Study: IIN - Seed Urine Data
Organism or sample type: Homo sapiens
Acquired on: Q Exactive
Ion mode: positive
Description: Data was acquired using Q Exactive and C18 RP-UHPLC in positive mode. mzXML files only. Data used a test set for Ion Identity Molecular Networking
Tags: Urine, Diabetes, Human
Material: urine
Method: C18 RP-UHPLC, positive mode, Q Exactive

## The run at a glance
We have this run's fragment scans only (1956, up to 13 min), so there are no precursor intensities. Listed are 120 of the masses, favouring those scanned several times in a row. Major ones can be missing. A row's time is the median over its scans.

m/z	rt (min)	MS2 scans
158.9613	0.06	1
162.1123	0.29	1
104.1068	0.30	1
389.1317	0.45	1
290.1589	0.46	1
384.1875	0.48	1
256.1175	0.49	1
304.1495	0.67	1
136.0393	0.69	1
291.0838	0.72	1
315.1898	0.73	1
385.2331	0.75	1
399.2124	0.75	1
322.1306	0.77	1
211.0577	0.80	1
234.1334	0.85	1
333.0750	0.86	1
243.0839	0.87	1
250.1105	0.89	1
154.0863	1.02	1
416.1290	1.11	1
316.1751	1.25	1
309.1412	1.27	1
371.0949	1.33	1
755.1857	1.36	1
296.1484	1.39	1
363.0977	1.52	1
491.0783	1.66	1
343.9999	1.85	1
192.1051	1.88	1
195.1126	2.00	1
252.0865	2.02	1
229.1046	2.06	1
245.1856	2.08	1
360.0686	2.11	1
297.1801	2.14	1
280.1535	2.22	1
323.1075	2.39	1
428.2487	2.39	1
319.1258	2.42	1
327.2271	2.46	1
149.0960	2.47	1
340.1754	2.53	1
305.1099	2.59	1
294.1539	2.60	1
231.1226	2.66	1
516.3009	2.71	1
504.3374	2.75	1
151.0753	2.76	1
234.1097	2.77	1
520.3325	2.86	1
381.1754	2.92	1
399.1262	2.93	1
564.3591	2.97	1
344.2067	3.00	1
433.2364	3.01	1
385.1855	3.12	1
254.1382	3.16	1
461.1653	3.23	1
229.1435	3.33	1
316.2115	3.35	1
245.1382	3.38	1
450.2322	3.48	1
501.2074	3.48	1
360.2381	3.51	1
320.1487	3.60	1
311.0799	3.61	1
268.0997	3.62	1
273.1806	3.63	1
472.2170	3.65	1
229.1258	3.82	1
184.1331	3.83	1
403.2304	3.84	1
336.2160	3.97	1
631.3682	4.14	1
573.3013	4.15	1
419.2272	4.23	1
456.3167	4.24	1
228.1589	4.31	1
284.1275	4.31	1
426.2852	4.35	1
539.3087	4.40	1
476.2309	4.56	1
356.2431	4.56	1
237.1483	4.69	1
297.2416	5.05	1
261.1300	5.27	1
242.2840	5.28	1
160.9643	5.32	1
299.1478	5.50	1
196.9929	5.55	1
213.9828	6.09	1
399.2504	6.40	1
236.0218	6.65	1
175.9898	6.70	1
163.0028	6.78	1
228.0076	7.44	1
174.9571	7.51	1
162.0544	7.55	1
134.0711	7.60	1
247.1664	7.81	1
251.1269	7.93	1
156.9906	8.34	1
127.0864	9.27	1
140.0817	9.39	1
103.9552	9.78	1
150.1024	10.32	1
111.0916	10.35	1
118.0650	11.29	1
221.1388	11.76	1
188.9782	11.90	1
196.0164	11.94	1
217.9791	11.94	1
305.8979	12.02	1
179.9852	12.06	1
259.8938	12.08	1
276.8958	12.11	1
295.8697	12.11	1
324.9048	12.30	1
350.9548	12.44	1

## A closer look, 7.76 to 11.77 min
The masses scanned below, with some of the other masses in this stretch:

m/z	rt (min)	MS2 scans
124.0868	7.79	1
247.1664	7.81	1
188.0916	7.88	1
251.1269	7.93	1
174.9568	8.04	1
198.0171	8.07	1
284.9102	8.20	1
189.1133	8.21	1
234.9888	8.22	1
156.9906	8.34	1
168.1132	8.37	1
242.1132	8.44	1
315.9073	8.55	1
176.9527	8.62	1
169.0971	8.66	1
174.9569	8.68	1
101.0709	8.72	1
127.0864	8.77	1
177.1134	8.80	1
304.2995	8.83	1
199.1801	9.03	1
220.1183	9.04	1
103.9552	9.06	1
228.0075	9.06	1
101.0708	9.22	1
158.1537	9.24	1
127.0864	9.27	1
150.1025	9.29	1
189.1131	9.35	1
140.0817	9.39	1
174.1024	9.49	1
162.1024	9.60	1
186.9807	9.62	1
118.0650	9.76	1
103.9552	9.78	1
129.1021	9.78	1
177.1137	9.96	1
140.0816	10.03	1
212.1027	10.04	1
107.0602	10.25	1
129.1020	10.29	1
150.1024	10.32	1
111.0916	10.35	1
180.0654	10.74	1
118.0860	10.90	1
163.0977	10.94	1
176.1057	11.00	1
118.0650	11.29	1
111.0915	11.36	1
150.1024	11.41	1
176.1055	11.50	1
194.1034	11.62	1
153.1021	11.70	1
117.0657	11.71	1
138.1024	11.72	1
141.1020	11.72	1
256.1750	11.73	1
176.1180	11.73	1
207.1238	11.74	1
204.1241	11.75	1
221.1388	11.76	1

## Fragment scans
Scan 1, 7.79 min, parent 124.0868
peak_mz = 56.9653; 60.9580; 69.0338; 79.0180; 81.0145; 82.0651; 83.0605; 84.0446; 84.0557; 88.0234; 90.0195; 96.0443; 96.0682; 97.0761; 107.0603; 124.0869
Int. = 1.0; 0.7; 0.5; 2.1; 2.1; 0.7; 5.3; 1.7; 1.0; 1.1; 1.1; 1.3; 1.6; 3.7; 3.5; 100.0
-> The ion is C6H10N3+.
Assigned peaks:
  82.0651: C5H8N+ (loss of CH2N2)
  83.0605: C4H7N2+ (loss of C2H3N)
  84.0557: C3H6N3+ (loss of C3H4)
  97.0761: C5H9N2+ (loss of HCN)
  107.0603: C6H7N2+ (loss of NH3)
  124.0869: C6H10N3+ precursor

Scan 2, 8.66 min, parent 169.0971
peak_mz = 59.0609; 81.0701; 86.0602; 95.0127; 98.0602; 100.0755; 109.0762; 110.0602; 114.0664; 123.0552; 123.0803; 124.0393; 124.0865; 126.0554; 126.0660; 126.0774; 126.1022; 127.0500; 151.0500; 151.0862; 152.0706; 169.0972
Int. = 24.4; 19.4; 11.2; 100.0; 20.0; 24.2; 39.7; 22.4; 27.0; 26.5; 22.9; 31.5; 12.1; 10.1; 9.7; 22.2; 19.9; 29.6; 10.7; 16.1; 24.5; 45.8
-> Ion C8H13N2O2+, likely [M+H]+ of C8H12N2O2; structure open.
Assigned peaks:
  59.0609: C2H7N2+ (loss of C6H6O2)
  81.0701: C6H9+ (loss of C2H4N2O2)
  86.0602: C4H8NO+ (loss of C4H5NO)
  95.0127: C5H3O2+ (loss of C3H10N2)
  98.0602: C5H8NO+ (loss of C3H5NO)
  100.0755: C5H10NO+ (loss of C3H3NO)
  109.0762: C6H9N2+ (loss of C2H4O2)
  110.0602: C6H8NO+ (loss of C2H5NO)
  123.0552: C6H7N2O+ (loss of C2H6O)
  124.0393: C6H6NO2+ (loss of C2H7N)
  126.0554: C6H8NO2+ (loss of C2H5N)
  127.0500: C5H7N2O2+ (loss of C3H6)
  151.0862: C8H11N2O+ (loss of H2O)
  152.0706: C8H10NO2+ (loss of NH3)
  169.0972: C8H13N2O2+ precursor
Structure candidates for C8H12N2O2 [M+H]+, most likely first:
  N-(3-aminopropyl)furan-2-carboxamide, NCCCNC(=O)c1ccco1: 49%
  not listed: 51%

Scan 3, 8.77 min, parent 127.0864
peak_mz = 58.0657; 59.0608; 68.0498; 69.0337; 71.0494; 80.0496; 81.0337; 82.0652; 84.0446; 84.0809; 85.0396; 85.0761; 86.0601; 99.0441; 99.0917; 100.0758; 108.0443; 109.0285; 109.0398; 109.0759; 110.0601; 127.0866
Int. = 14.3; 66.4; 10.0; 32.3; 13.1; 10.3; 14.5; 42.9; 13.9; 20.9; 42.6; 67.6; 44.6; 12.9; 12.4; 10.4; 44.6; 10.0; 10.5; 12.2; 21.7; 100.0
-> The ion is C6H11N2O+.
Assigned peaks:
  58.0657: C3H8N+ (loss of C3H3NO)
  59.0608: C2H7N2+ (loss of C4H4O)
  68.0498: C4H6N+ (loss of C2H5NO)
  69.0337: C4H5O+ (loss of C2H6N2)
  71.0494: C4H7O+ (loss of C2H4N2)
  80.0496: C5H6N+ (loss of CH5NO)
  81.0337: C5H5O+ (loss of CH6N2)
  82.0652: C5H8N+ (loss of CH3NO)
  84.0446: C4H6NO+ (loss of C2H5N)
  84.0809: C5H10N+ (loss of HNCO)
  85.0396: C3H5N2O+ (loss of C3H6)
  85.0761: C4H9N2+ (loss of C2H2O)
  86.0601: C4H8NO+ (loss of C2H3N)
  99.0917: C5H11N2+ (loss of CO)
  100.0758: C5H10NO+ (loss of HCN)
  109.0759: C6H9N2+ (loss of H2O)
  110.0601: C6H8NO+ (loss of NH3)
  127.0866: C6H11N2O+ precursor

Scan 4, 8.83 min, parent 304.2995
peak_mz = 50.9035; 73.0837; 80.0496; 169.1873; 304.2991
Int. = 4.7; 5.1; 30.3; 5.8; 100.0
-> The ion is C21H38N+.
Assigned peaks:
  80.0496: C5H6N+
  304.2991: C21H38N+ precursor

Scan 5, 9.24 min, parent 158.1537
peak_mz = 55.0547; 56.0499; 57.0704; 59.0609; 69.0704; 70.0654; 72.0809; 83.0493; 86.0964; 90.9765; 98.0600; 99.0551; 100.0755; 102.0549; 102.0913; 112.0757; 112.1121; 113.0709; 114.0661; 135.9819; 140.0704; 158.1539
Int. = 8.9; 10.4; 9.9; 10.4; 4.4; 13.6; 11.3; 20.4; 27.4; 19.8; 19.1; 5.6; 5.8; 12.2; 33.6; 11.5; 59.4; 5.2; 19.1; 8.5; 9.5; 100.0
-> Ion C9H20NO+, likely [M+H]+ of C9H19NO; structure open.
Assigned peaks:
  55.0547: C4H7+ (loss of C5H13NO)
  56.0499: C3H6N+ (loss of C6H14O)
  57.0704: C4H9+ (loss of C5H11NO)
  69.0704: C5H9+ (loss of C4H11NO)
  70.0654: C4H8N+ (loss of C5H12O)
  72.0809: C4H10N+ (loss of C5H10O)
  83.0493: C5H7O+
  86.0964: C5H12N+ (loss of C4H8O)
  100.0755: C5H10NO+ (loss of C4H10)
  102.0913: C5H12NO+ (loss of C4H8)
  112.1121: C7H14N+ (loss of C2H6O)
  158.1539: C9H20NO+ precursor

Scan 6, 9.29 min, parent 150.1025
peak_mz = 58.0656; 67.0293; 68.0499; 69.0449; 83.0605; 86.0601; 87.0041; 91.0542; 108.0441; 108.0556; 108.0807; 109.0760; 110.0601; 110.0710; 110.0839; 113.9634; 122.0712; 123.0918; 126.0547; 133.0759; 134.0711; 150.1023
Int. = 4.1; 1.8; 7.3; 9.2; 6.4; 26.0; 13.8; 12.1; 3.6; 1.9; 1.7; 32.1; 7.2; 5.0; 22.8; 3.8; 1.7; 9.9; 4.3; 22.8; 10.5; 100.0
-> The ion is C8H12N3+.
Assigned peaks:
  58.0656: C3H8N+ (loss of C5H4N2)
  67.0293: C3H3N2+ (loss of C5H9N)
  68.0499: C4H6N+ (loss of C4H6N2)
  69.0449: C3H5N2+ (loss of C5H7N)
  83.0605: C4H7N2+ (loss of C4H5N)
  91.0542: C7H7+ (loss of CH5N3)
  108.0556: C5H6N3+ (loss of C3H6)
  108.0807: C7H10N+ (loss of CH2N2)
  109.0760: C6H9N2+ (loss of C2H3N)
  110.0710: C5H8N3+ (loss of C3H4)
  122.0712: C6H8N3+ (loss of C2H4)
  123.0918: C7H11N2+ (loss of HCN)
  133.0759: C8H9N2+ (loss of NH3)
  134.0711: C7H8N3+ (loss of CH4)
  150.1023: C8H12N3+ precursor

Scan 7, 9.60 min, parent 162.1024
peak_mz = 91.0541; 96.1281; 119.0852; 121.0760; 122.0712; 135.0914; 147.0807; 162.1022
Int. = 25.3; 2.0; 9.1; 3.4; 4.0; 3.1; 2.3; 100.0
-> The ion is C9H12N3+.
Assigned peaks:
  91.0541: C7H7+ (loss of C2H5N3)
  121.0760: C7H9N2+ (loss of C2H3N)
  122.0712: C6H8N3+ (loss of C3H4)
  135.0914: C8H11N2+ (loss of HCN)
  162.1022: C9H12N3+ precursor

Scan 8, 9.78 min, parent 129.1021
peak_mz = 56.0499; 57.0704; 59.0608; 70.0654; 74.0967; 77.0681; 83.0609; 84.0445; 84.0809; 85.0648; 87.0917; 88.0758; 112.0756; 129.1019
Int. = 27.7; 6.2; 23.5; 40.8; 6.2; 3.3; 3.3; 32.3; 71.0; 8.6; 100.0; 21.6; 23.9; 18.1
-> The ion is C6H13N2O+.
Assigned peaks:
  56.0499: C3H6N+ (loss of C3H7NO)
  57.0704: C4H9+ (loss of C2H4N2O)
  59.0608: C2H7N2+ (loss of C4H6O)
  70.0654: C4H8N+ (loss of C2H5NO)
  74.0967: C4H12N+ (loss of C2HNO)
  84.0445: C4H6NO+ (loss of C2H7N)
  84.0809: C5H10N+ (loss of CH3NO)
  85.0648: C5H9O+ (loss of CH4N2)
  87.0917: C4H11N2+ (loss of C2H2O)
  88.0758: C4H10NO+ (loss of C2H3N)
  112.0756: C6H10NO+ (loss of NH3)
  129.1019: C6H13N2O+ precursor

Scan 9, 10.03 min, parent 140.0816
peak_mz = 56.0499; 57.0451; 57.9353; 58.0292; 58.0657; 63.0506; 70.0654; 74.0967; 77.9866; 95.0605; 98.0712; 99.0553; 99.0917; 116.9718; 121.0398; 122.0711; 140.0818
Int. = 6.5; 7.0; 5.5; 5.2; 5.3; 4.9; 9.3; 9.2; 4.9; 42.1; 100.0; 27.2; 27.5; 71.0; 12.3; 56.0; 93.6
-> Ion C6H10N3O+, likely [M+H]+ of C6H9N3O; structure open.
Assigned peaks:
  56.0499: C3H6N+ (loss of C3H4N2O)
  57.0451: C2H5N2+ (loss of C4H5NO)
  58.0292: C2H4NO+ (loss of C4H6N2)
  58.0657: C3H8N+ (loss of C3H2N2O)
  70.0654: C4H8N+ (loss of C2H2N2O)
  95.0605: C5H7N2+ (loss of CH3NO)
  98.0712: C4H8N3+ (loss of C2H2O)
  99.0553: C4H7N2O+ (loss of C2H3N)
  122.0711: C6H8N3+ (loss of H2O)
  140.0818: C6H10N3O+ precursor

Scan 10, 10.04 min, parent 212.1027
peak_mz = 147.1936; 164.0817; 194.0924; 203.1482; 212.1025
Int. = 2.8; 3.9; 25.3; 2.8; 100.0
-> The ion is C9H14N3O3+.
Assigned peaks:
  164.0817: C8H10N3O+ (loss of CH4O2)
  194.0924: C9H12N3O2+ (loss of H2O)
  212.1025: C9H14N3O3+ precursor
Structure candidates for C9H13N3O3 [M+H]+, most likely first:
  Nc1ncc(C2CCC(CO)O2)c(=O)[nH]1: 6%
  5-(2-aminopyrimidin-5-yl)-2-(hydroxymethyl)oxolan-3-ol, Nc1ncc(C2CC(O)C(CO)O2)cn1: 4%
  Nc1ccn(C2CC2(CO)CO)c(=O)n1: 3%
  not listed: 87%

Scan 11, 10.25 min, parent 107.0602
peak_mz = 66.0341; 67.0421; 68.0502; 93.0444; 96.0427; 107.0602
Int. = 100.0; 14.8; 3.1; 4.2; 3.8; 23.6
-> The ion is C6H7N2+.
Assigned peaks:
  66.0341: C4H4N+ (loss of C2H3N)
  93.0444: C5H5N2+ (loss of CH2)
  107.0602: C6H7N2+ precursor

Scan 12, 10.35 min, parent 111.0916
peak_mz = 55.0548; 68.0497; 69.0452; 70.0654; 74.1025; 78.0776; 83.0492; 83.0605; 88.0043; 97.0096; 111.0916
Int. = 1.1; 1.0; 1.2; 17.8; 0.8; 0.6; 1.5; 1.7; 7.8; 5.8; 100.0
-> The ion is C6H11N2+.
Assigned peaks:
  55.0548: C4H7+ (loss of C2H4N2)
  68.0497: C4H6N+ (loss of C2H5N)
  69.0452: C3H5N2+ (loss of C3H6)
  70.0654: C4H8N+ (loss of C2H3N)
  83.0605: C4H7N2+ (loss of C2H4)
  111.0916: C6H11N2+ precursor

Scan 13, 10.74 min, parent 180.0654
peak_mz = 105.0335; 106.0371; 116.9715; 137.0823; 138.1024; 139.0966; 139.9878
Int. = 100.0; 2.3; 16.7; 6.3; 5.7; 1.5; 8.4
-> The ion is C9H10NO3+. Class: Benzene and substituted derivatives.
Assigned peaks:
  105.0335: C7H5O+ (loss of C2H5NO2)

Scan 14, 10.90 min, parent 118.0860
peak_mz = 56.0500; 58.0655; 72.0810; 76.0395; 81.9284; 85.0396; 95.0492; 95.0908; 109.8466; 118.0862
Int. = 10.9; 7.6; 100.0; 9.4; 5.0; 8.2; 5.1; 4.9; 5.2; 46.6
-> The ion is C5H12NO2+.
Assigned peaks:
  56.0500: C3H6N+ (loss of C2H6O2)
  58.0655: C3H8N+ (loss of C2H4O2)
  72.0810: C4H10N+ (loss of CH2O2)
  76.0395: C2H6NO2+ (loss of C3H6)
  118.0862: C5H12NO2+ precursor

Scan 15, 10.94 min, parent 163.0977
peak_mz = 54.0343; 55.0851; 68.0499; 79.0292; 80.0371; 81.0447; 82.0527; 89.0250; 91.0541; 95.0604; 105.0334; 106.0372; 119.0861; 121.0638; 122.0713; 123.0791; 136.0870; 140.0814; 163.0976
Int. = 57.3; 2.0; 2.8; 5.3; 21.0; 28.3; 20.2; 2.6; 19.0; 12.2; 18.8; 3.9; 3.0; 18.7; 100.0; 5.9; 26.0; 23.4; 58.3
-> The ion is C8H11N4+.
Assigned peaks:
  54.0343: C3H4N+ (loss of C5H7N3)
  79.0292: C4H3N2+ (loss of C4H8N2)
  80.0371: C4H4N2+•
  81.0447: C4H5N2+ (loss of C4H6N2)
  95.0604: C5H7N2+ (loss of C3H4N2)
  121.0638: C6H7N3+•
  122.0713: C6H8N3+ (loss of C2H3N)
  136.0870: C7H10N3+ (loss of HCN)
  163.0976: C8H11N4+ precursor

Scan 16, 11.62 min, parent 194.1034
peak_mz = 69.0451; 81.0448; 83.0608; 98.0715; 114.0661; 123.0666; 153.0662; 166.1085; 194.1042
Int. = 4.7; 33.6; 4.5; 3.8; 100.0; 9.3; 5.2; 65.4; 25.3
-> The ion is C8H12N5O+.
Assigned peaks:
  69.0451: C3H5N2+ (loss of C5H7N3O)
  81.0448: C4H5N2+ (loss of C4H7N3O)
  83.0608: C4H7N2+ (loss of C4H5N3O)
  114.0661: C4H8N3O+ (loss of C4H4N2)
  123.0666: C5H7N4+ (loss of C3H5NO)
  166.1085: C7H12N5+ (loss of CO)
  194.1042: C8H12N5O+ precursor

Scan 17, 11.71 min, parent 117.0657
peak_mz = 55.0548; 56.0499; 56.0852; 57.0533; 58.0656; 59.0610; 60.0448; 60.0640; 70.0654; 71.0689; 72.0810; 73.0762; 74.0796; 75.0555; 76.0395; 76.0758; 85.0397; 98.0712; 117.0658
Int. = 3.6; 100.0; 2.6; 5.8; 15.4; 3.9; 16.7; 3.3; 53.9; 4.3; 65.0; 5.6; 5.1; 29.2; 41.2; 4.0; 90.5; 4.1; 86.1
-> The ion is C4H9N2O2+.
Assigned peaks:
  56.0499: C3H6N+ (loss of CH3NO2)
  58.0656: C3H8N+ (loss of CHNO2)
  60.0448: C2H6NO+ (loss of C2H3NO)
  73.0762: C3H9N2+ (loss of CO2)
  75.0555: C2H7N2O+ (loss of C2H2O)
  76.0395: C2H6NO2+ (loss of C2H3N)
  85.0397: C3H5N2O+ (loss of CH4O)
  117.0658: C4H9N2O2+ precursor

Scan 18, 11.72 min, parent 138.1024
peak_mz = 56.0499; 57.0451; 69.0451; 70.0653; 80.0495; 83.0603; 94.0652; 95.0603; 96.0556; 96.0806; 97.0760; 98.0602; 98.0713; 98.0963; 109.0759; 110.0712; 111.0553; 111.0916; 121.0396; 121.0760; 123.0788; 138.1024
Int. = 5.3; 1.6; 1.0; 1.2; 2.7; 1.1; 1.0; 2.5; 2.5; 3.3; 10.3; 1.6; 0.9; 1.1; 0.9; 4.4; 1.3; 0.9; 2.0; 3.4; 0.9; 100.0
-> The ion is C7H12N3+.
Assigned peaks:
  56.0499: C3H6N+ (loss of C4H6N2)
  57.0451: C2H5N2+ (loss of C5H7N)
  69.0451: C3H5N2+ (loss of C4H7N)
  70.0653: C4H8N+ (loss of C3H4N2)
  80.0495: C5H6N+ (loss of C2H6N2)
  83.0603: C4H7N2+ (loss of C3H5N)
  94.0652: C6H8N+ (loss of CH4N2)
  95.0603: C5H7N2+ (loss of C2H5N)
  96.0556: C4H6N3+ (loss of C3H6)
  96.0806: C6H10N+ (loss of CH2N2)
  97.0760: C5H9N2+ (loss of C2H3N)
  98.0713: C4H8N3+ (loss of C3H4)
  98.0963: C6H12N+ (loss of CN2)
  109.0759: C6H9N2+ (loss of CH3N)
  110.0712: C5H8N3+ (loss of C2H4)
  111.0916: C6H11N2+ (loss of HCN)
  121.0760: C7H9N2+ (loss of NH3)
  138.1024: C7H12N3+ precursor

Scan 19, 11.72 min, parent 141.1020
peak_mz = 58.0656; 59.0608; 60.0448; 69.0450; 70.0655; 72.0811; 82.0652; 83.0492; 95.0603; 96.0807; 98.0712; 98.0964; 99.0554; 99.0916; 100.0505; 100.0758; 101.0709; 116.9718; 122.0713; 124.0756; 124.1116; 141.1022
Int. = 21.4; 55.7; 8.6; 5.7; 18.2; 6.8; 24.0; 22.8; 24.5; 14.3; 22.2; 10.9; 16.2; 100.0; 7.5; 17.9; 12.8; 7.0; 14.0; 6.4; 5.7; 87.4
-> The ion is C7H13N2O+.
Assigned peaks:
  58.0656: C3H8N+ (loss of C4H5NO)
  59.0608: C2H7N2+ (loss of C5H6O)
  60.0448: C2H6NO+ (loss of C5H7N)
  69.0450: C3H5N2+ (loss of C4H8O)
  70.0655: C4H8N+ (loss of C3H5NO)
  72.0811: C4H10N+ (loss of C3H3NO)
  82.0652: C5H8N+ (loss of C2H5NO)
  83.0492: C5H7O+ (loss of C2H6N2)
  95.0603: C5H7N2+ (loss of C2H6O)
  96.0807: C6H10N+ (loss of CH3NO)
  98.0964: C6H12N+ (loss of HNCO)
  99.0554: C4H7N2O+ (loss of C3H6)
  99.0916: C5H11N2+ (loss of C2H2O)
  100.0758: C5H10NO+ (loss of C2H3N)
  101.0709: C4H9N2O+ (loss of C3H4)
  124.0756: C7H10NO+ (loss of NH3)
  141.1022: C7H13N2O+ precursor

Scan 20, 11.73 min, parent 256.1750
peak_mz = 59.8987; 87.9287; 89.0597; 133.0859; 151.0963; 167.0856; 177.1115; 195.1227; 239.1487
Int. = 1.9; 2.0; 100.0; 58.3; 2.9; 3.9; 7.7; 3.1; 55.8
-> Best structure, with high confidence: pentaethylene glycol, OCCOCCOCCOCCOCCO (C10H22O6, [M+NH4]+).
Assigned peaks:
  89.0597: C4H9O2+
  133.0859: C6H13O3+
  177.1115: C8H17O4+
  239.1487: C10H23O6+ (loss of NH3)
Structure candidates for C10H22O6 [M+NH4]+, most likely first:
  pentaethylene glycol, OCCOCCOCCOCCOCCO: 91%
  not listed: 9%

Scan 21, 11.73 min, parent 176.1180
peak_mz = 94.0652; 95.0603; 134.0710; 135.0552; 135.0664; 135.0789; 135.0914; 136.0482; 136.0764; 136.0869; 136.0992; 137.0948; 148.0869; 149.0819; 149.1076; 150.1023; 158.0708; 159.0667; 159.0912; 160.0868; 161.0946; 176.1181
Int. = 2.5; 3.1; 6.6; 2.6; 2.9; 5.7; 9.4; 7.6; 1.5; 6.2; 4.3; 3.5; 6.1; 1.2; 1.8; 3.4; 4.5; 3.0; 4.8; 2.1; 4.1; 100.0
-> The ion is C10H14N3+.
Assigned peaks:
  94.0652: C6H8N+ (loss of C4H6N2)
  95.0603: C5H7N2+ (loss of C5H7N)
  134.0710: C7H8N3+ (loss of C3H6)
  135.0789: C7H9N3+•
  135.0914: C8H11N2+ (loss of C2H3N)
  136.0869: C7H10N3+ (loss of C3H4)
  136.0992: C8H12N2+•
  137.0948: C7H11N3+•
  148.0869: C8H10N3+ (loss of C2H4)
  149.1076: C9H13N2+ (loss of HCN)
  150.1023: C8H12N3+ (loss of C2H2)
  159.0912: C10H11N2+ (loss of NH3)
  160.0868: C9H10N3+ (loss of CH4)
  161.0946: C9H11N3+•
  176.1181: C10H14N3+ precursor

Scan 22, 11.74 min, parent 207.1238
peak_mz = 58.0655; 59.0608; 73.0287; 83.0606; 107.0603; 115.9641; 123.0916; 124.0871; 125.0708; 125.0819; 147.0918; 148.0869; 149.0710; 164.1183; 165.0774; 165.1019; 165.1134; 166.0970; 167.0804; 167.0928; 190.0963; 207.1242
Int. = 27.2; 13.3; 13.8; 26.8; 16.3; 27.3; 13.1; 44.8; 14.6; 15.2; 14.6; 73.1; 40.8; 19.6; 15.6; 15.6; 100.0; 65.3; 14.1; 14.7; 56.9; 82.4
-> The ion is C10H15N4O+.
Assigned peaks:
  58.0655: C3H8N+ (loss of C7H7N3O)
  59.0608: C2H7N2+ (loss of C8H8N2O)
  83.0606: C4H7N2+ (loss of C6H8N2O)
  107.0603: C6H7N2+ (loss of C4H8N2O)
  123.0916: C7H11N2+ (loss of C3H4N2O)
  124.0871: C6H10N3+ (loss of C4H5NO)
  125.0708: C6H9N2O+ (loss of C4H6N2)
  125.0819: C5H9N4+ (loss of C5H6O)
  147.0918: C9H11N2+ (loss of CH4N2O)
  148.0869: C8H10N3+ (loss of C2H5NO)
  149.0710: C8H9N2O+ (loss of C2H6N2)
  164.1183: C9H14N3+ (loss of HNCO)
  165.0774: C7H9N4O+ (loss of C3H6)
  165.1019: C9H13N2O+ (loss of CH2N2)
  165.1134: C8H13N4+ (loss of C2H2O)
  166.0970: C8H12N3O+ (loss of C2H3N)
  167.0928: C7H11N4O+ (loss of C3H4)
  207.1242: C10H15N4O+ precursor

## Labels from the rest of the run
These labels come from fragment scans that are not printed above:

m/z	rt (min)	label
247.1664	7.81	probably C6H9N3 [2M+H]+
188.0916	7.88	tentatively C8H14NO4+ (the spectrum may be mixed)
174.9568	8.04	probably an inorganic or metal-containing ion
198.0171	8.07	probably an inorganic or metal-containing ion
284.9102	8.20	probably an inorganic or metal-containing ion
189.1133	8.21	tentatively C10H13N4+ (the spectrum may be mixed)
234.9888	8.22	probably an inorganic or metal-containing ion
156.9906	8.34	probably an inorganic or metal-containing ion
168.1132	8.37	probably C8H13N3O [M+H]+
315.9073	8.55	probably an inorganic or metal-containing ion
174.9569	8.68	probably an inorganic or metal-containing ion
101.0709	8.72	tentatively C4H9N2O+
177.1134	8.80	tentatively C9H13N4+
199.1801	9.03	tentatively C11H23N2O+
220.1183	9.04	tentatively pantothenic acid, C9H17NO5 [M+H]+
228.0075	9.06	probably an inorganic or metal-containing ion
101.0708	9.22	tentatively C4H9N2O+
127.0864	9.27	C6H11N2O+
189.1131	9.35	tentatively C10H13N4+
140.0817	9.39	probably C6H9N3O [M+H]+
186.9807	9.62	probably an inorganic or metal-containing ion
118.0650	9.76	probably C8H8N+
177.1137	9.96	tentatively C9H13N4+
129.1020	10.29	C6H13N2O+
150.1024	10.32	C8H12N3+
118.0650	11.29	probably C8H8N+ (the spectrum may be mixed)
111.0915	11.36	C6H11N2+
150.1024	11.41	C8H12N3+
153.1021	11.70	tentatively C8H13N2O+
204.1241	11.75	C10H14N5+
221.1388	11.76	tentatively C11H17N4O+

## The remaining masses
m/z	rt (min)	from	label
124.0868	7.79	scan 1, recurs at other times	C6H10N3+ (perhaps background, or a peak's tail)
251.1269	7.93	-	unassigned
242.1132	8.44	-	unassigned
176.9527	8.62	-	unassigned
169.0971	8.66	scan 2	probably C8H12N2O2 [M+H]+
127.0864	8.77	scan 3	C6H11N2O+
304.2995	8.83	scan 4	C21H38N+
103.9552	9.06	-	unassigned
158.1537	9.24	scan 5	probably C9H19NO [M+H]+
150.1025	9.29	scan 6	C8H12N3+
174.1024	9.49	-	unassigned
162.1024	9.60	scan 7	C9H12N3+
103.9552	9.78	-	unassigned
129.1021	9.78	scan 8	C6H13N2O+
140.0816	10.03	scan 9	probably C6H9N3O [M+H]+
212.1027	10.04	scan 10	C9H14N3O3+
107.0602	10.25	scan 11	C6H7N2+
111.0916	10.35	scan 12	C6H11N2+
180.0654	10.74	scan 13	C9H10NO3+
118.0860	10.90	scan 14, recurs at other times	C5H12NO2+ (perhaps background, or a peak's tail)
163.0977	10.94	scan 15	C8H11N4+
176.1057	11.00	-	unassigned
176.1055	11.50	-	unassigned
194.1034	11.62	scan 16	C8H12N5O+
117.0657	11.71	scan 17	C4H9N2O2+
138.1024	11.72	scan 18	C7H12N3+
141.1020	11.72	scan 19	C7H13N2O+
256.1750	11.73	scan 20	pentaethylene glycol, C10H22O6 [M+NH4]+, usually a lab contaminant
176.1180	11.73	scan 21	C10H14N3+
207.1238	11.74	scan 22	C10H15N4O+